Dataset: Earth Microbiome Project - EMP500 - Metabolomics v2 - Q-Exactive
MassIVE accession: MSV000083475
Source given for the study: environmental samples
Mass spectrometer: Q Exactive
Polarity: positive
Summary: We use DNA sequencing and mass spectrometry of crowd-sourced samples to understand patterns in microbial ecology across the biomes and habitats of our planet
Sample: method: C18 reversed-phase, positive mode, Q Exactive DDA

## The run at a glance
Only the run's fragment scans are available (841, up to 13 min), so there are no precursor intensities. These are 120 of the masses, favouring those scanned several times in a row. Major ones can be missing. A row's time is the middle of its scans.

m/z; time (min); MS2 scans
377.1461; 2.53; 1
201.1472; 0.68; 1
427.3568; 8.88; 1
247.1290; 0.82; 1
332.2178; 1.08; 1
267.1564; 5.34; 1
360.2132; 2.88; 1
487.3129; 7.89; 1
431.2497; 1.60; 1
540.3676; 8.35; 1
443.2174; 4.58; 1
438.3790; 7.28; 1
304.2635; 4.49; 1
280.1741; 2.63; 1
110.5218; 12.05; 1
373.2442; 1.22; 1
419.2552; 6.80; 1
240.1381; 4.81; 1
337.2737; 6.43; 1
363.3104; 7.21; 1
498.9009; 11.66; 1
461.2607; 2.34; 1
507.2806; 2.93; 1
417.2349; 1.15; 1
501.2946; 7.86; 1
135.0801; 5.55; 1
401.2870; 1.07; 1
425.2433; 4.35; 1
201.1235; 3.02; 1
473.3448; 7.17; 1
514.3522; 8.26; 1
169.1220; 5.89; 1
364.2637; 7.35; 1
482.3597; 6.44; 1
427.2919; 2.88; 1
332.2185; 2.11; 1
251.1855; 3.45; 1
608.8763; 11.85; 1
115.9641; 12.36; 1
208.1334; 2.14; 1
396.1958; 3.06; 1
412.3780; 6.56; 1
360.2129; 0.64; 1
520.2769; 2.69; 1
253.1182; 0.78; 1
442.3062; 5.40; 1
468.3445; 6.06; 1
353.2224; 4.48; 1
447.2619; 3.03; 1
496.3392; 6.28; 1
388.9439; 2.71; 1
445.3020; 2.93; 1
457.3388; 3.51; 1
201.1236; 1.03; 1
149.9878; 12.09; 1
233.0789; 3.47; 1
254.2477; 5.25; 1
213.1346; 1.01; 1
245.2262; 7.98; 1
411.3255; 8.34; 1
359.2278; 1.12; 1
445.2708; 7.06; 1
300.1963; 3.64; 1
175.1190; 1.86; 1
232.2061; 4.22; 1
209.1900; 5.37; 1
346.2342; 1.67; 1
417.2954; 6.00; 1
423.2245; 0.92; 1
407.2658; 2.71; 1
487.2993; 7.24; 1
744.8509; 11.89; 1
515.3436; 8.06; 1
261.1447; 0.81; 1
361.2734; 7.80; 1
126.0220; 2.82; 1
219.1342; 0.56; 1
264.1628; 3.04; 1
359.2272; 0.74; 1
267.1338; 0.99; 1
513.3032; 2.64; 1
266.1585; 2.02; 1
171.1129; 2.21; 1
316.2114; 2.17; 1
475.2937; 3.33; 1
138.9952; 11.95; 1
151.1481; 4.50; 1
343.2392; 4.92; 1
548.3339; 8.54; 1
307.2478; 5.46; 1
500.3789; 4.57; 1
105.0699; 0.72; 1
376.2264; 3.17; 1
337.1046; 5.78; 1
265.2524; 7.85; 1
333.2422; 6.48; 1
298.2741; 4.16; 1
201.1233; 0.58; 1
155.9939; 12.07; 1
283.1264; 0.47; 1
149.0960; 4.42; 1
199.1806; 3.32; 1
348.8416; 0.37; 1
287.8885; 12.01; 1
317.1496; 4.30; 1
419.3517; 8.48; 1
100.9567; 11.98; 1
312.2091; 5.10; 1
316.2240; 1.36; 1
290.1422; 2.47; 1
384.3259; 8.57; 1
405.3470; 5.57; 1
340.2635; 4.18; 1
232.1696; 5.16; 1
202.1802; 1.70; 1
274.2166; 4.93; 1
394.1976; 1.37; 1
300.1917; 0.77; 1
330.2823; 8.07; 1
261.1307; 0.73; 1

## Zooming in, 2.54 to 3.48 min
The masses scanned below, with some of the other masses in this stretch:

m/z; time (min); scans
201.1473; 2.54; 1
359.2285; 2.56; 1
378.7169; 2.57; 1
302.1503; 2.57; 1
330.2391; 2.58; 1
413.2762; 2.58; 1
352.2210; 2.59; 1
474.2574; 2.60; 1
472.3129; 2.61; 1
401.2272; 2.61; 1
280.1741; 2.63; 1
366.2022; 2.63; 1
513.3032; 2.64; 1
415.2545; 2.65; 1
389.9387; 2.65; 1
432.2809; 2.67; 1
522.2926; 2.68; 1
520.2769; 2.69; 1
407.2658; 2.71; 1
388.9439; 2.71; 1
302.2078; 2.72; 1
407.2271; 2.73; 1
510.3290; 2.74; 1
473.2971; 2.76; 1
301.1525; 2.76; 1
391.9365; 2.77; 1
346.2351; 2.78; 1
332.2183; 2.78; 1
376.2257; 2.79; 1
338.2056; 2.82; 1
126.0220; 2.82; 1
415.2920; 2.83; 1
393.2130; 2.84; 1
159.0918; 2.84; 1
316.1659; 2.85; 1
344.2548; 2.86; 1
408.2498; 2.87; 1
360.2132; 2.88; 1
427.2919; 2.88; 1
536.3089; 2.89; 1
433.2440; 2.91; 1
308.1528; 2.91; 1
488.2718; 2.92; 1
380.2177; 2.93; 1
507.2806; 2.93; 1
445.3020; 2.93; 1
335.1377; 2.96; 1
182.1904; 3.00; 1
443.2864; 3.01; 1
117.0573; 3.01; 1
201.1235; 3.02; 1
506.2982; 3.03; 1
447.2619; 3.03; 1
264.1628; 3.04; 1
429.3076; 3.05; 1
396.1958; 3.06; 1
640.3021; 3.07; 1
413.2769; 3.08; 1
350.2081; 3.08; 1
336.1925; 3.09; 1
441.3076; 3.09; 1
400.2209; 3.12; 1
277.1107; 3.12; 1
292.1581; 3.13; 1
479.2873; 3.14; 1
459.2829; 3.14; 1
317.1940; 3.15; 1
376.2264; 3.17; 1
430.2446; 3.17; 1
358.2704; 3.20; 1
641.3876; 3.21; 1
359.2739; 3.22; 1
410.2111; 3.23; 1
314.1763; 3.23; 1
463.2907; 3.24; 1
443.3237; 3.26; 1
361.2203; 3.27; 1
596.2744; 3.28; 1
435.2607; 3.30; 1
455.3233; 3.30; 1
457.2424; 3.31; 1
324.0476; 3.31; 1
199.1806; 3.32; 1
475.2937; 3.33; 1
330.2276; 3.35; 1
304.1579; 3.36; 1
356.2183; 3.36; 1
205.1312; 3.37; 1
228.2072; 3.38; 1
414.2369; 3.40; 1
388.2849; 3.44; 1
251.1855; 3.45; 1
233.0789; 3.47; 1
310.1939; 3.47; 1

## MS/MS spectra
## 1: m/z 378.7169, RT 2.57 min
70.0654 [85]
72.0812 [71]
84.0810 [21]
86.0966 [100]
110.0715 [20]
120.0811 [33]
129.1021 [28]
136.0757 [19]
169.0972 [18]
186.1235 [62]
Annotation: Small ions: 129.1021 C6H13N2O+, 120.0811 C8H10N+, 86.0966 C5H12N+, 72.0812 C4H10N+, 70.0654 C4H8N+. Commonly read as 120.0811 (phenylalanine immonium), 86.0966 (leucine or isoleucine immonium), 70.0654 (proline immonium), though other structures fit.

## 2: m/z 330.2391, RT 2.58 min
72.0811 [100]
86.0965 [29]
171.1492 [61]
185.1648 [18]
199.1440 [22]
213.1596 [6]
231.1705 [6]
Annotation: Fragment formulas: 213.1596 C11H21N2O2+, 199.1440 C10H19N2O2+, 185.1648 C10H21N2O+, 171.1492 C9H19N2O+, 86.0965 C5H12N+, 72.0811 C4H10N+. Ion C16H32N3O4+, likely [M+H]+ of C16H31N3O4; structure open.
Structure candidates for C16H31N3O4 [M+H]+, most likely first:
Val-Val-Leu, CC(C)CC(NC(=O)C(NC(=O)C(N)C(C)C)C(C)C)C(=O)O, p=0.29
Val-Val-Ile, CCC(C)C(NC(=O)C(NC(=O)C(N)C(C)C)C(C)C)C(=O)O, p=0.18
not listed, p=0.53

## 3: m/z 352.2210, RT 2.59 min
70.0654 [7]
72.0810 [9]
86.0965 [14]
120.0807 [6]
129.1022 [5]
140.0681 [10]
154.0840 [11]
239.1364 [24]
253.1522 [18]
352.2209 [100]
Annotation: Comes out with scan 2, and together they fit one molecule, C16H31N3O4, as [M+H]+ there and [M+Na]+ here. So this ion is probably C16H31N3NaO4+.
Structure candidates for C16H31N3O4 [M+Na]+, most likely first:
Val-Val-Ile, CCC(C)C(NC(=O)C(NC(=O)C(N)C(C)C)C(C)C)C(=O)O, p=0.10
Val-Val-Leu, CC(C)CC(NC(=O)C(NC(=O)C(N)C(C)C)C(C)C)C(=O)O, p=0.03
not listed, p=0.87

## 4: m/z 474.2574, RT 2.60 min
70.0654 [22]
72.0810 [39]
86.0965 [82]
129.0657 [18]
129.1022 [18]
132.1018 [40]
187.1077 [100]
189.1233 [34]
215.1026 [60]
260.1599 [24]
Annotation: Small ions: 132.1018 C6H14NO2+, 129.1022 C6H13N2O+, 86.0965 C5H12N+, 72.0810 C4H10N+, 70.0654 C4H8N+. Commonly read as 86.0965 (leucine or isoleucine immonium), 70.0654 (proline immonium), though other structures fit.

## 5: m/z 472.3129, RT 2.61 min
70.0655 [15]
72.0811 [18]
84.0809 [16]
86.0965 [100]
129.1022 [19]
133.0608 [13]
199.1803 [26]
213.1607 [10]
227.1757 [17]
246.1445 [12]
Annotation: Peaks explained: 199.1803 C11H23N2O+, 129.1022 C6H13N2O+, 86.0965 C5H12N+. Ion C22H42N5O6+, likely [M+H]+ of C22H41N5O6; structure open.

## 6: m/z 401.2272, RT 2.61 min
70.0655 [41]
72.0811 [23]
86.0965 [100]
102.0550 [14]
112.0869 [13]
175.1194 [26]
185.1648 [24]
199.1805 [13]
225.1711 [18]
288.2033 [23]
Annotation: Small ions: 112.0869 C5H10N3+, 102.0550 C4H8NO2+, 86.0965 C5H12N+, 72.0811 C4H10N+, 70.0655 C4H8N+. Commonly read as 86.0965 (leucine or isoleucine immonium), 70.0655 (proline immonium), though other structures fit.

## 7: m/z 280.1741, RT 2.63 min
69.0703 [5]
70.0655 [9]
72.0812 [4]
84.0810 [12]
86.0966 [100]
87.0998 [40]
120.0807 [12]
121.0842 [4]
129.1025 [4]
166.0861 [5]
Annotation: Small ions: 120.0807 C8H10N+, 86.0966 C5H12N+, 84.0810 C5H10N+, 70.0655 C4H8N+. Commonly read as 86.0966 (leucine or isoleucine immonium), though other structures fit.

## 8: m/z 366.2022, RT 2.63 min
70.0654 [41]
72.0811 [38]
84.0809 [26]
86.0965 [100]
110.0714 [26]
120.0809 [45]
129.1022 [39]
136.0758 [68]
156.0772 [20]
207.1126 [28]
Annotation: Assigned ions: 136.0758 C8H10NO+, 120.0809 C8H10N+, 86.0965 C5H12N+. Tentatively Ser-Ile-Phe, CCC(C)C(NC(=O)C(N)CO)C(=O)NC(Cc1ccccc1)C(=O)O or a related isomer (C18H27N3O5, [M+H]+).

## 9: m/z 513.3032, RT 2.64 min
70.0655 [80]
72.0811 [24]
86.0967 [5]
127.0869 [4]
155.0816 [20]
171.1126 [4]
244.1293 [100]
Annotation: Ion formula C23H41N6O7+; adduct and structure open.

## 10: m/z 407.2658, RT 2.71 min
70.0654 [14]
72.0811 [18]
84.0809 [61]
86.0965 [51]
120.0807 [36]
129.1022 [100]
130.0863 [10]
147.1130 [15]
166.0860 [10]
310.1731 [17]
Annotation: Assigned ions: 129.1022 C6H13N2O+, 84.0809 C5H10N+. Ion C21H35N4O4+, likely [M+H]+ of C21H34N4O4; structure open. Likely class: Polypeptides.
Structure candidates for C21H34N4O4 [M+H]+, most likely first:
Lys-Leu-Phe, CC(C)CC(NC(=O)C(N)CCCCN)C(=O)NC(Cc1ccccc1)C(=O)O, p=0.17
Lys-Ile-Phe, CCC(C)C(NC(=O)C(N)CCCCN)C(=O)NC(Cc1ccccc1)C(=O)O, p=0.12
Leu-Lys-Phe, CC(C)CC(N)C(=O)NC(CCCCN)C(=O)NC(Cc1ccccc1)C(=O)O, p=0.05
not listed, p=0.66

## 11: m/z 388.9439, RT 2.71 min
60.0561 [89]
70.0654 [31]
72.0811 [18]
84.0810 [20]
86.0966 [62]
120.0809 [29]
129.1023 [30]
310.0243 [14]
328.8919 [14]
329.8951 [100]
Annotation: Ion C11H12Br2N5O+, likely [M+H]+ of C11H11Br2N5O; structure open. Likely class: Carboxylic acids and derivatives. What was isolated is the M+1 isotope of that ion.

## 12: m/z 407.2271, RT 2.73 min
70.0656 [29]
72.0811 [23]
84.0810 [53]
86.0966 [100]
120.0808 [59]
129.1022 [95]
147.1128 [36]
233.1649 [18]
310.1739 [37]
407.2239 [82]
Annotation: Small ions: 147.1128 C6H15N2O2+, 129.1022 C6H13N2O+, 120.0808 C8H10N+, 86.0966 C5H12N+, 84.0810 C5H10N+. Commonly read as 120.0808 (phenylalanine immonium), 86.0966 (leucine or isoleucine immonium), 84.0810 (lysine or pipecolate immonium), though other structures fit.

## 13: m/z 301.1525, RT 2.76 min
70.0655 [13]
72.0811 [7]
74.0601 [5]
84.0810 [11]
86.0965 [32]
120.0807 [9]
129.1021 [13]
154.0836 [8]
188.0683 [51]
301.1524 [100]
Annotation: Fragment formulas: 188.0683 C9H11NNaO2+, 129.1021 C6H13N2O+, 120.0807 C8H10N+, 86.0965 C5H12N+, 84.0810 C5H10N+, 70.0655 C4H8N+. Ion C15H22N2NaO3+, likely [M+Na]+ of C15H22N2O3; structure open.
Structure candidates for C15H22N2O3 [M+Na]+, most likely first:
H-Leu-Phe-OH, CC(C)CC(N)C(=O)NC(Cc1ccccc1)C(=O)O, p=0.06
H-Ile-Phe, CCC(C)C(N)C(=O)NC(Cc1ccccc1)C(=O)O, p=0.05
Phenylalanylisoleucine, CCC(C)C(NC(=O)C(N)Cc1ccccc1)C(=O)O, p=0.05
H-Phe-Leu-OH, CC(C)CC(NC(=O)C(N)Cc1ccccc1)C(=O)O, p=0.03
not listed, p=0.81

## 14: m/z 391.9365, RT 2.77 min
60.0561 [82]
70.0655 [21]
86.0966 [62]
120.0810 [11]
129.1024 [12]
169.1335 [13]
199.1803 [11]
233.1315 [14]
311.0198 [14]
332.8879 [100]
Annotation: Small ions: 169.1335 C9H17N2O+, 129.1024 C6H13N2O+, 120.0810 C8H10N+, 86.0966 C5H12N+, 70.0655 C4H8N+. Commonly read as 86.0966 (leucine or isoleucine immonium), 70.0655 (proline immonium), though other structures fit.

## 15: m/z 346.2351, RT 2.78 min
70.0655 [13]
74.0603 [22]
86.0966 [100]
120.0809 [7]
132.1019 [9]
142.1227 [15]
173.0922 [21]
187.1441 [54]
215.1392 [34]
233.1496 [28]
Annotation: Fragment formulas: 187.1441 C9H19N2O2+, 86.0966 C5H12N+. Ion C16H32N3O5+, likely [M+H]+ of C16H31N3O5; structure open.
Structure candidates for C16H31N3O5 [M+H]+, most likely first:
Thr-Ile-Ile, CCC(C)C(NC(=O)C(NC(=O)C(N)C(C)O)C(C)CC)C(=O)O, p=0.13
Thr-Ile-Leu, CCC(C)C(NC(=O)C(N)C(C)O)C(=O)NC(CC(C)C)C(=O)O, p=0.07
Thr-Leu-Ile, CCC(C)C(NC(=O)C(CC(C)C)NC(=O)C(N)C(C)O)C(=O)O, p=0.05
not listed, p=0.75

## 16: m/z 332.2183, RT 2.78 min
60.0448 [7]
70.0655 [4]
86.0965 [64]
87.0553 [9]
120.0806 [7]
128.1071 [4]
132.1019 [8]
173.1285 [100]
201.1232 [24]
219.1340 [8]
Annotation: Peaks explained: 201.1232 C9H17N2O3+, 173.1285 C8H17N2O2+, 86.0965 C5H12N+. Ion C15H30N3O5+, likely [M+H]+ of C15H29N3O5; structure open. Likely class: Carboxylic acids and derivatives.
Structure candidates for C15H29N3O5 [M+H]+, most likely first:
Ser-Ile-Ile, CCC(C)C(NC(=O)C(NC(=O)C(N)CO)C(C)CC)C(=O)O, p=0.16
Ser-Ile-Leu, CCC(C)C(NC(=O)C(N)CO)C(=O)NC(CC(C)C)C(=O)O, p=0.10
Ser-Leu-Leu, CC(C)CC(NC(=O)C(CC(C)C)NC(=O)C(N)CO)C(=O)O, p=0.04
Ser-Leu-Ile, CCC(C)C(NC(=O)C(CC(C)C)NC(=O)C(N)CO)C(=O)O, p=0.04
not listed, p=0.66

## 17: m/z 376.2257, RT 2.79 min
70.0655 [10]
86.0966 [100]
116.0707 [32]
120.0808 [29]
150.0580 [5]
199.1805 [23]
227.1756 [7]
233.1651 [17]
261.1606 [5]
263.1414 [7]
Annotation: Small ions: 120.0808 C8H10N+, 116.0707 C5H10NO2+, 86.0966 C5H12N+, 70.0655 C4H8N+. Commonly read as 120.0808 (phenylalanine immonium), 86.0966 (leucine or isoleucine immonium), though other structures fit. Tentative formulas, best first: C17H34N3O4S+, score 0.25.

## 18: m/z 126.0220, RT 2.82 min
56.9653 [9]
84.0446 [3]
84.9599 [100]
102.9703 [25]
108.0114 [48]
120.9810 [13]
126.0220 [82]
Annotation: Neutral losses: H2O to 108.0114. [M+H]+ of C2H7NO3S; best candidate, uncertain: Taurine, NCCS(=O)(=O)O. Some main peaks are unassigned, so the spectrum may be mixed.

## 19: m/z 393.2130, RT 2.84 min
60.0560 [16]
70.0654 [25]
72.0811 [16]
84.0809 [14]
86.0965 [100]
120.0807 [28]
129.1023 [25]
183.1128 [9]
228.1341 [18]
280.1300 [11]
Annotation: Best ion formula, uncertain: C19H29N4O5+. Another ion of the same compound would help confirm this.

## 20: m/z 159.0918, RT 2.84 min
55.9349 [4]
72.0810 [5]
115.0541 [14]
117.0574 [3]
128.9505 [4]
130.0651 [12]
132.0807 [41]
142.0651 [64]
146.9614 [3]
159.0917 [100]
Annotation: Neutral losses: NH3 to 142.0651, HCN to 132.0807. Assigned product ions: 142.0651 C10H8N+, 132.0807 C9H10N+, 130.0651 C9H8N+, 115.0541 C9H7+. Ion C10H11N2+, likely [M+H]+ of C10H10N2; structure open.
Structure candidates for C10H10N2 [M+H]+, most likely first:
1,2,3,4-tetrahydropyrrolo[2,3-b]indole, c1ccc2c3c([nH]c2c1)NCC3, p=0.14
not listed, p=0.86

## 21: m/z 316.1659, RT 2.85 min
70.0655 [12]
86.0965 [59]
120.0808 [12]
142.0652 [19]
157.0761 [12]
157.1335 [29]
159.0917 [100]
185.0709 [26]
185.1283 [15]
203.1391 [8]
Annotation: Assigned product ions: 185.0709 C11H9N2O+, 159.0917 C10H11N2+, 157.1335 C8H17N2O+, 86.0965 C5H12N+. Best ion formula, uncertain: C17H22N3O3+.

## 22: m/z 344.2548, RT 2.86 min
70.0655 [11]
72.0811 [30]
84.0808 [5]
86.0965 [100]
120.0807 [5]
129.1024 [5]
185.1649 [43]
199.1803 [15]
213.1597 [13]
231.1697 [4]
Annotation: Assigned ions: 213.1597 C11H21N2O2+, 199.1803 C11H23N2O+, 185.1649 C10H21N2O+, 86.0965 C5H12N+, 72.0811 C4H10N+, 70.0655 C4H8N+. Ion C17H34N3O4+, likely [M+H]+ of C17H33N3O4; structure open.
Structure candidates for C17H33N3O4 [M+H]+, most likely first:
Val-Ile-Ile, CCC(C)C(NC(=O)C(NC(=O)C(N)C(C)C)C(C)CC)C(=O)O, p=0.06
Val-Ile-Leu, CCC(C)C(NC(=O)C(N)C(C)C)C(=O)NC(CC(C)C)C(=O)O, p=0.04
Val-Leu-Ile, CCC(C)C(NC(=O)C(CC(C)C)NC(=O)C(N)C(C)C)C(=O)O, p=0.03
not listed, p=0.87

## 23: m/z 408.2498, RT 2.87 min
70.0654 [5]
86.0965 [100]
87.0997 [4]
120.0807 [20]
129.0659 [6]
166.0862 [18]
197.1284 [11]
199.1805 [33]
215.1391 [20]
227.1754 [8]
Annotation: Fragments: 215.1391 C10H19N2O3+, 199.1805 C11H23N2O+, 86.0965 C5H12N+. Tentatively Leu-Ile-Tyr, CCC(C)C(NC(=O)C(N)CC(C)C)C(=O)NC(Cc1ccc(O)cc1)C(=O)O or a related isomer (C21H33N3O5, [M+H]+).
Structure candidates for C21H33N3O5 [M+H]+, most likely first:
Leu-Ile-Tyr, CCC(C)C(NC(=O)C(N)CC(C)C)C(=O)NC(Cc1ccc(O)cc1)C(=O)O, p=0.05
Leu-Leu-Tyr, CC(C)CC(N)C(=O)NC(CC(C)C)C(=O)NC(Cc1ccc(O)cc1)C(=O)O, p=0.05
Ile-Ile-Tyr, CCC(C)C(N)C(=O)NC(C(=O)NC(Cc1ccc(O)cc1)C(=O)O)C(C)CC, p=0.03
Ile-Leu-Tyr, CCC(C)C(N)C(=O)NC(CC(C)C)C(=O)NC(Cc1ccc(O)cc1)C(=O)O, p=0.03
not listed, p=0.84

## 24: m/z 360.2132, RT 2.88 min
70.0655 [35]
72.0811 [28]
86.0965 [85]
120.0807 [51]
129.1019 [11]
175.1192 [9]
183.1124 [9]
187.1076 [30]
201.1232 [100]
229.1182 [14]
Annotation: Fragment formulas: 201.1232 C9H17N2O3+, 187.1076 C8H15N2O3+, 120.0807 C8H10N+, 86.0965 C5H12N+, 72.0811 C4H10N+, 70.0655 C4H8N+. Ion C16H30N3O6+, likely [M+H]+ of C16H29N3O6; structure open.
Structure candidates for C16H29N3O6 [M+H]+, most likely first:
Ile-Asp-Ile, CCC(C)C(N)C(=O)NC(CC(=O)O)C(=O)NC(C(=O)O)C(C)CC, p=0.11
Leu-Asp-Leu, CC(C)CC(N)C(=O)NC(CC(=O)O)C(=O)NC(CC(C)C)C(=O)O, p=0.08
Leu-Asp-Ile, CCC(C)C(NC(=O)C(CC(=O)O)NC(=O)C(N)CC(C)C)C(=O)O, p=0.07
Ile-Asp-Leu, CCC(C)C(N)C(=O)NC(CC(=O)O)C(=O)NC(CC(C)C)C(=O)O, p=0.06
not listed, p=0.68

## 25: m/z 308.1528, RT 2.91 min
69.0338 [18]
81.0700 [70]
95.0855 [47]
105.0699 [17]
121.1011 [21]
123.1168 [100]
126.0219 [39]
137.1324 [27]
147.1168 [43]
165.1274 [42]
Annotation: Peaks explained: 165.1274 C11H17O+, 147.1168 C11H15+, 126.0219 C2H8NO3S+, 123.1168 C9H15+, 95.0855 C7H11+, 81.0700 C6H9+. Tentatively the lipid FA 11:1;O amide of taurine (C13H25NO5S, [M+H]+).

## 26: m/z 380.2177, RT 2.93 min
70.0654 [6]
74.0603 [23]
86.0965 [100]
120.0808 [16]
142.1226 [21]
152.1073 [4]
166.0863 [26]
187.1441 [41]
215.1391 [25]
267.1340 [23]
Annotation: Peaks explained: 187.1441 C9H19N2O2+, 166.0863 C9H12NO2+, 86.0965 C5H12N+. Tentatively Ile-Thr-Phe, CCC(C)C(N)C(=O)NC(C(=O)NC(Cc1ccccc1)C(=O)O)C(C)O or a related isomer (C19H29N3O5, [M+H]+).

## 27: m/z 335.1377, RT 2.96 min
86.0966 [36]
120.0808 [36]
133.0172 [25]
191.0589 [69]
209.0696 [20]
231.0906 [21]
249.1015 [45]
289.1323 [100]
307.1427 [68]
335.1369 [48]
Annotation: Likely metal adduct ion.

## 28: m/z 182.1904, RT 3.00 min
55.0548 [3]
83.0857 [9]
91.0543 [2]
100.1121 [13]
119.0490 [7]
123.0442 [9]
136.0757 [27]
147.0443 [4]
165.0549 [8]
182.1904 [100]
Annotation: Fragment formulas: 100.1121 C6H14N+, 83.0857 C6H11+, 55.0548 C4H7+. [M+H]+ of C12H23N: Dicyclohexylamine, C1CCC(NC2CCCCC2)CC1.

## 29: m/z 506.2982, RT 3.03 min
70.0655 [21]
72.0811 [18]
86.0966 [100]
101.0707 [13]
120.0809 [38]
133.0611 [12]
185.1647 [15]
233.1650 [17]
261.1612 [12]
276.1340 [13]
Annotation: Peaks explained: 120.0809 C8H10N+, 86.0966 C5H12N+, 70.0655 C4H8N+. Ion C25H40N5O6+, likely [M+H]+ of C25H39N5O6; structure open. Likely class: Polypeptides.
Structure candidates for C25H39N5O6 [M+H]+, most likely first:
CCC(C)C(N)C(=O)NC(C(=O)NC(CCC(N)=O)C(=O)NC(Cc1ccccc1)C(=O)O)C(C)C (in silico), p=0.15
not listed, p=0.85

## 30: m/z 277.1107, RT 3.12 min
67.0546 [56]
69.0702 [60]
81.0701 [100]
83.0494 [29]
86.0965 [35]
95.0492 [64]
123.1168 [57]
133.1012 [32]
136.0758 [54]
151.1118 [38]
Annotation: Small ions: 123.1168 C9H15+, 95.0492 C6H7O+, 81.0701 C6H9+, 69.0702 C5H9+, 67.0546 C5H7+. Tentative formulas, best first: C15H18ClN2O+, score 0.44.

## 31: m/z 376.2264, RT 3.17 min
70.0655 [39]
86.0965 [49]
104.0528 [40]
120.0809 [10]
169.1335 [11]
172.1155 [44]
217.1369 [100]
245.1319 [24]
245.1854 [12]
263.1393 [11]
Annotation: Tentative formulas, best first: C17H34N3O4S+, score 0.51. Top candidate: [M+H]+ of C17H33N3O4S. If C17H34N3O4S+: assigned product ions: 217.1369 C10H21N2OS+, 86.0965 C5H12N+. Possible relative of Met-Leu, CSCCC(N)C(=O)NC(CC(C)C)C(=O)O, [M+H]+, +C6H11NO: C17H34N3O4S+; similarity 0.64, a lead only.

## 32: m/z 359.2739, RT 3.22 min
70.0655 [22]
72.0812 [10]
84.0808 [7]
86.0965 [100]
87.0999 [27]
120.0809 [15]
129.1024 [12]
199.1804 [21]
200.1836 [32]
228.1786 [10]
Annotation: Tentatively Leu-Leu-Ile, CCC(C)C(NC(=O)C(CC(C)C)NC(=O)C(N)CC(C)C)C(=O)O or a related isomer (C18H35N3O4, [M+H]+). What was isolated is the M+1 isotope of that ion.

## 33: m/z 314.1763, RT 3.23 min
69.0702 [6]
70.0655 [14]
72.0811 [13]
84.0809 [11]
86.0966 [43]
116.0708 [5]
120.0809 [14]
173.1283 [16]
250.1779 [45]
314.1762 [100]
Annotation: Small ions: 120.0809 C8H10N+, 86.0966 C5H12N+, 84.0809 C5H10N+, 72.0811 C4H10N+, 70.0655 C4H8N+. Commonly read as 120.0809 (phenylalanine immonium), 86.0966 (leucine or isoleucine immonium), 84.0809 (lysine or pipecolate immonium), though other structures fit.

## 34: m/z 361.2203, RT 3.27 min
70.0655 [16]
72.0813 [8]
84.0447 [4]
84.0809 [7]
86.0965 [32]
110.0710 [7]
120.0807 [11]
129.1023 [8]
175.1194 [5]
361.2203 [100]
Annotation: Small ions: 129.1023 C6H13N2O+, 120.0807 C8H10N+, 86.0965 C5H12N+, 72.0813 C4H10N+, 70.0655 C4H8N+. Commonly read as 120.0807 (phenylalanine immonium), 86.0965 (leucine or isoleucine immonium), 70.0655 (proline immonium), though other structures fit. Tentative formulas, best first: C14H29N6O5+, score 0.08.

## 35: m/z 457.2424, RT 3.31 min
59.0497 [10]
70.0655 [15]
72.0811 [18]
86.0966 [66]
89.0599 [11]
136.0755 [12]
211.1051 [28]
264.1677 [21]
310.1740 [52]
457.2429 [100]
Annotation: Ion C22H34N4NaO5+, likely [M+Na]+ of C22H34N4O5; structure open. Another ion of the same compound would help confirm this.

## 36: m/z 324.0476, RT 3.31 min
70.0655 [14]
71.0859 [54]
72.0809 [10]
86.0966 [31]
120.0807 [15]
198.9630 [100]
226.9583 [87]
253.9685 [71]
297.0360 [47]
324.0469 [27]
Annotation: Neutral losses: HCN to 297.0360. Small ions: 120.0807 C8H10N+, 86.0966 C5H12N+, 72.0809 C4H10N+, 71.0859 C5H11+, 70.0655 C4H8N+. Commonly read as 86.0966 (leucine or isoleucine immonium), though other structures fit. Tentative formulas, best first: C13H14N3O3S2+, score 0.49.

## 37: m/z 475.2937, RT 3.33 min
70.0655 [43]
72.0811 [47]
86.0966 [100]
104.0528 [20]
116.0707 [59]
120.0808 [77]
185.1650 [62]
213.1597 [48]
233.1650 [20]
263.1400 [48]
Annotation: Fragment formulas: 263.1400 C14H19N2O3+, 213.1597 C11H21N2O2+, 185.1650 C10H21N2O+, 120.0808 C8H10N+, 116.0707 C5H10NO2+, 86.0966 C5H12N+. Ion C25H39N4O5+, likely [M+H]+ of C25H38N4O5; structure open.

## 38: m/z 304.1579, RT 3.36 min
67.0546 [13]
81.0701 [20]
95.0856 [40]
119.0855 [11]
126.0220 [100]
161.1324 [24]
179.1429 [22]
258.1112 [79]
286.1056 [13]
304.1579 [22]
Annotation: Peaks explained: 161.1324 C12H17+, 126.0220 C2H8NO3S+, 95.0856 C7H11+. Ion formula C14H26NO4S+; adduct and structure open. Likely class: Fatty Acyls.

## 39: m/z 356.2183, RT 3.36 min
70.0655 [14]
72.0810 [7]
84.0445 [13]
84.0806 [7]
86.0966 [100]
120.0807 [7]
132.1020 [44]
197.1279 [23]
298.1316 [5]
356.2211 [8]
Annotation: Assigned ions: 197.1279 C10H17N2O2+, 132.1020 C6H14NO2+, 120.0807 C8H10N+, 86.0966 C5H12N+, 84.0445 C4H6NO+, 70.0655 C4H8N+. Ion formula C17H30N3O5+; adduct and structure open.

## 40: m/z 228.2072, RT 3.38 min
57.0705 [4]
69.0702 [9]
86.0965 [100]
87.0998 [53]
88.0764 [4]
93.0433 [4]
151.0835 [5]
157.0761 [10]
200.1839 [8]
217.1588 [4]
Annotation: Small ions: 86.0965 C5H12N+, 69.0702 C5H9+. Commonly read as 86.0965 (leucine or isoleucine immonium), though other structures fit.

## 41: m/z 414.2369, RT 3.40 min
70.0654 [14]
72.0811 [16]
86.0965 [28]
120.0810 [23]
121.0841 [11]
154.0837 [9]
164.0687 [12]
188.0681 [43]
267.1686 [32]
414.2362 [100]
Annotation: Assigned ions: 267.1686 C12H24N2NaO3+, 188.0681 C9H11NNaO2+. Ion C21H33N3NaO4+, likely [M+Na]+ of C21H33N3O4; structure open.
Structure candidates for C21H33N3O4 [M+Na]+, most likely first:
Leu-Leu-Phe, CC(C)CC(N)C(=O)NC(CC(C)C)C(=O)NC(Cc1ccccc1)C(=O)O, p=0.04
Ile-Leu-Phe, CCC(C)C(N)C(=O)NC(CC(C)C)C(=O)NC(Cc1ccccc1)C(=O)O, p=0.04
Leu-Ile-Phe, CCC(C)C(NC(=O)C(N)CC(C)C)C(=O)NC(Cc1ccccc1)C(=O)O, p=0.03
not listed, p=0.89

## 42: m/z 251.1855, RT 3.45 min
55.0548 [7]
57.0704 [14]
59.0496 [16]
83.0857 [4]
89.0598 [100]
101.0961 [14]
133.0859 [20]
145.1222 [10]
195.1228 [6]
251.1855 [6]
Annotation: Fragments: 133.0859 C6H13O3+, 89.0598 C4H9O2+, 59.0496 C3H7O+. Neutral formula C12H26O5 ([M+H]+); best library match Tetraethyleneglycol monobutyl ether, SMILES CCCCOCCOCCOCCOCCO.

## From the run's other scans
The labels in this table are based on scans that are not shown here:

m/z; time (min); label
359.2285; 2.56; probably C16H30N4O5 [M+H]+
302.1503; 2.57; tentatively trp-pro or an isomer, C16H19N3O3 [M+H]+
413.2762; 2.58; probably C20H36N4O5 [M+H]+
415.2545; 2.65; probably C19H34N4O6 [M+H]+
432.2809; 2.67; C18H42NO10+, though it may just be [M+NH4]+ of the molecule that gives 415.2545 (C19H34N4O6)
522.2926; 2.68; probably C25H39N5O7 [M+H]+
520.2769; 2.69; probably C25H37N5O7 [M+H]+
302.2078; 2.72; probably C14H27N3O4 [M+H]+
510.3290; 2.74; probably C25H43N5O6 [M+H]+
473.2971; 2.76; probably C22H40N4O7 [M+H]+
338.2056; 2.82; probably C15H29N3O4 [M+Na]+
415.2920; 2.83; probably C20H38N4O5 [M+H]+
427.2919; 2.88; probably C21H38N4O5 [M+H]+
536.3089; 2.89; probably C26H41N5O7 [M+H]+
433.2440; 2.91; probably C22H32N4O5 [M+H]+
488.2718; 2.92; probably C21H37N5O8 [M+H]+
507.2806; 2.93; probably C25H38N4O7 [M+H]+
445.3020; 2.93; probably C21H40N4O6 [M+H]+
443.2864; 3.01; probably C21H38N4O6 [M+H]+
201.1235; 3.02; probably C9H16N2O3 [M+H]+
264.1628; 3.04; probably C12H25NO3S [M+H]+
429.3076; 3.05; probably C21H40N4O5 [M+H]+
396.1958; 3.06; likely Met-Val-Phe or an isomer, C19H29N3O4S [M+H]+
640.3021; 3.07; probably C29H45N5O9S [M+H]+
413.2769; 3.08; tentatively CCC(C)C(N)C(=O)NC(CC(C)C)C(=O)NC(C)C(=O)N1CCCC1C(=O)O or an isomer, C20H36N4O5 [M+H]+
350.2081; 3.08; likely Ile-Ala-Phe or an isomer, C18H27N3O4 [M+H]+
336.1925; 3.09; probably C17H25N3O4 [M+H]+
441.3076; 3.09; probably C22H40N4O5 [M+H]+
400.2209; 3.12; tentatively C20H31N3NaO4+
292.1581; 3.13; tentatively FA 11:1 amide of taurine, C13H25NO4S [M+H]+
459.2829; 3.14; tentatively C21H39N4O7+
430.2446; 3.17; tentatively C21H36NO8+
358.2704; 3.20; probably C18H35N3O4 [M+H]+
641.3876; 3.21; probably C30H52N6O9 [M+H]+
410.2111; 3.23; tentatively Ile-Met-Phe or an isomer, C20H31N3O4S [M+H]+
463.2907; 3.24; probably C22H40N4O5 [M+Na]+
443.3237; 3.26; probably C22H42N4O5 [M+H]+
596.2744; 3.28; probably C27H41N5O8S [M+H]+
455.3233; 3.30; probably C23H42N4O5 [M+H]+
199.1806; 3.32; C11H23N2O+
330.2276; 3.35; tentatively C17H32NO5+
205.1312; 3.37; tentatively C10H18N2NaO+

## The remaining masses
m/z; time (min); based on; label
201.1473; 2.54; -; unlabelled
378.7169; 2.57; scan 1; unlabelled
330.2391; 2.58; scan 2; probably C16H31N3O4 [M+H]+
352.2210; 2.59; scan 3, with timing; probably [M+Na]+ of the molecule that gives 330.2391 (C16H31N3O4)
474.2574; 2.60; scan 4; unlabelled
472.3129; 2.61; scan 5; probably C22H41N5O6 [M+H]+
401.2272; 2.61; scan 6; unlabelled
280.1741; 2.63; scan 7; unlabelled
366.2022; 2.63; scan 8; tentatively Ser-Ile-Phe or an isomer, C18H27N3O5 [M+H]+
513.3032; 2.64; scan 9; C23H41N6O7+
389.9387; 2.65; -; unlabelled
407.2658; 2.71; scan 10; probably C21H34N4O4 [M+H]+
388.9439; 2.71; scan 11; perhaps an isotope peak of C11H12Br2N5O+
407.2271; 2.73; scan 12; unlabelled
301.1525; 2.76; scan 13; probably C15H22N2O3 [M+Na]+
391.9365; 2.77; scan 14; unlabelled
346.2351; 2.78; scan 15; probably C16H31N3O5 [M+H]+
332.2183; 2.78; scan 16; probably C15H29N3O5 [M+H]+
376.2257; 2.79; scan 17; unlabelled
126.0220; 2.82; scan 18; tentatively Taurine, C2H7NO3S [M+H]+ (the spectrum may be mixed)
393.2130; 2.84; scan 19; tentatively C19H29N4O5+
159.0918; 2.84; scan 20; probably C10H10N2 [M+H]+
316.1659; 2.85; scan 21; tentatively C17H22N3O3+
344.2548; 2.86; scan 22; probably C17H33N3O4 [M+H]+
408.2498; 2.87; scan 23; tentatively Leu-Ile-Tyr or an isomer, C21H33N3O5 [M+H]+
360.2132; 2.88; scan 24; probably C16H29N3O6 [M+H]+
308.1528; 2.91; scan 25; tentatively FA 11:1;O amide of taurine, C13H25NO5S [M+H]+
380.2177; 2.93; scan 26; tentatively Ile-Thr-Phe or an isomer, C19H29N3O5 [M+H]+
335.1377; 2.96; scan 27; probably a metal adduct ion
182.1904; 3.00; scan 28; likely Dicyclohexylamine, C12H23N [M+H]+, usually a lab contaminant
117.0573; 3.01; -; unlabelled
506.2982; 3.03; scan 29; probably C25H39N5O6 [M+H]+
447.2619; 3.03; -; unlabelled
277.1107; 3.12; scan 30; unlabelled
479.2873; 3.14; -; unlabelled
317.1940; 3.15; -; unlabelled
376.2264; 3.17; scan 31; unlabelled
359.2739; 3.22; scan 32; perhaps an isotope peak of C18H36N3O4+
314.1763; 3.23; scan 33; unlabelled
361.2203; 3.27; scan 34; unlabelled
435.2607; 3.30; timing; probably [M+H]+ of the molecule that gives 457.2424 (C22H34N4O5)
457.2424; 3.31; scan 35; probably C22H34N4O5 [M+Na]+
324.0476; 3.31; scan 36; unlabelled
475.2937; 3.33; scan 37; probably C25H38N4O5 [M+H]+
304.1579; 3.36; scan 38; C14H26NO4S+
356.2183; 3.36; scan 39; C17H30N3O5+
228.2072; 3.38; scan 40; unlabelled
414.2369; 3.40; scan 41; probably C21H33N3O4 [M+Na]+
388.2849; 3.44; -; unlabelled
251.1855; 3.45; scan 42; putatively Tetraethyleneglycol monobutyl ether, C12H26O5 [M+H]+, usually a lab contaminant
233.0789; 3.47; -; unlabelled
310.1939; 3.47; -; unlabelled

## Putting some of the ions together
- At 2.58 min, 2 masses probably come from one molecule, C16H31N3O4: 330.2391 [M+H]+ and 352.2210 [M+Na]+.
- At 3.31 min, 2 masses probably come from one molecule, C22H34N4O5: 457.2424 [M+Na]+ and 435.2607 [M+H]+.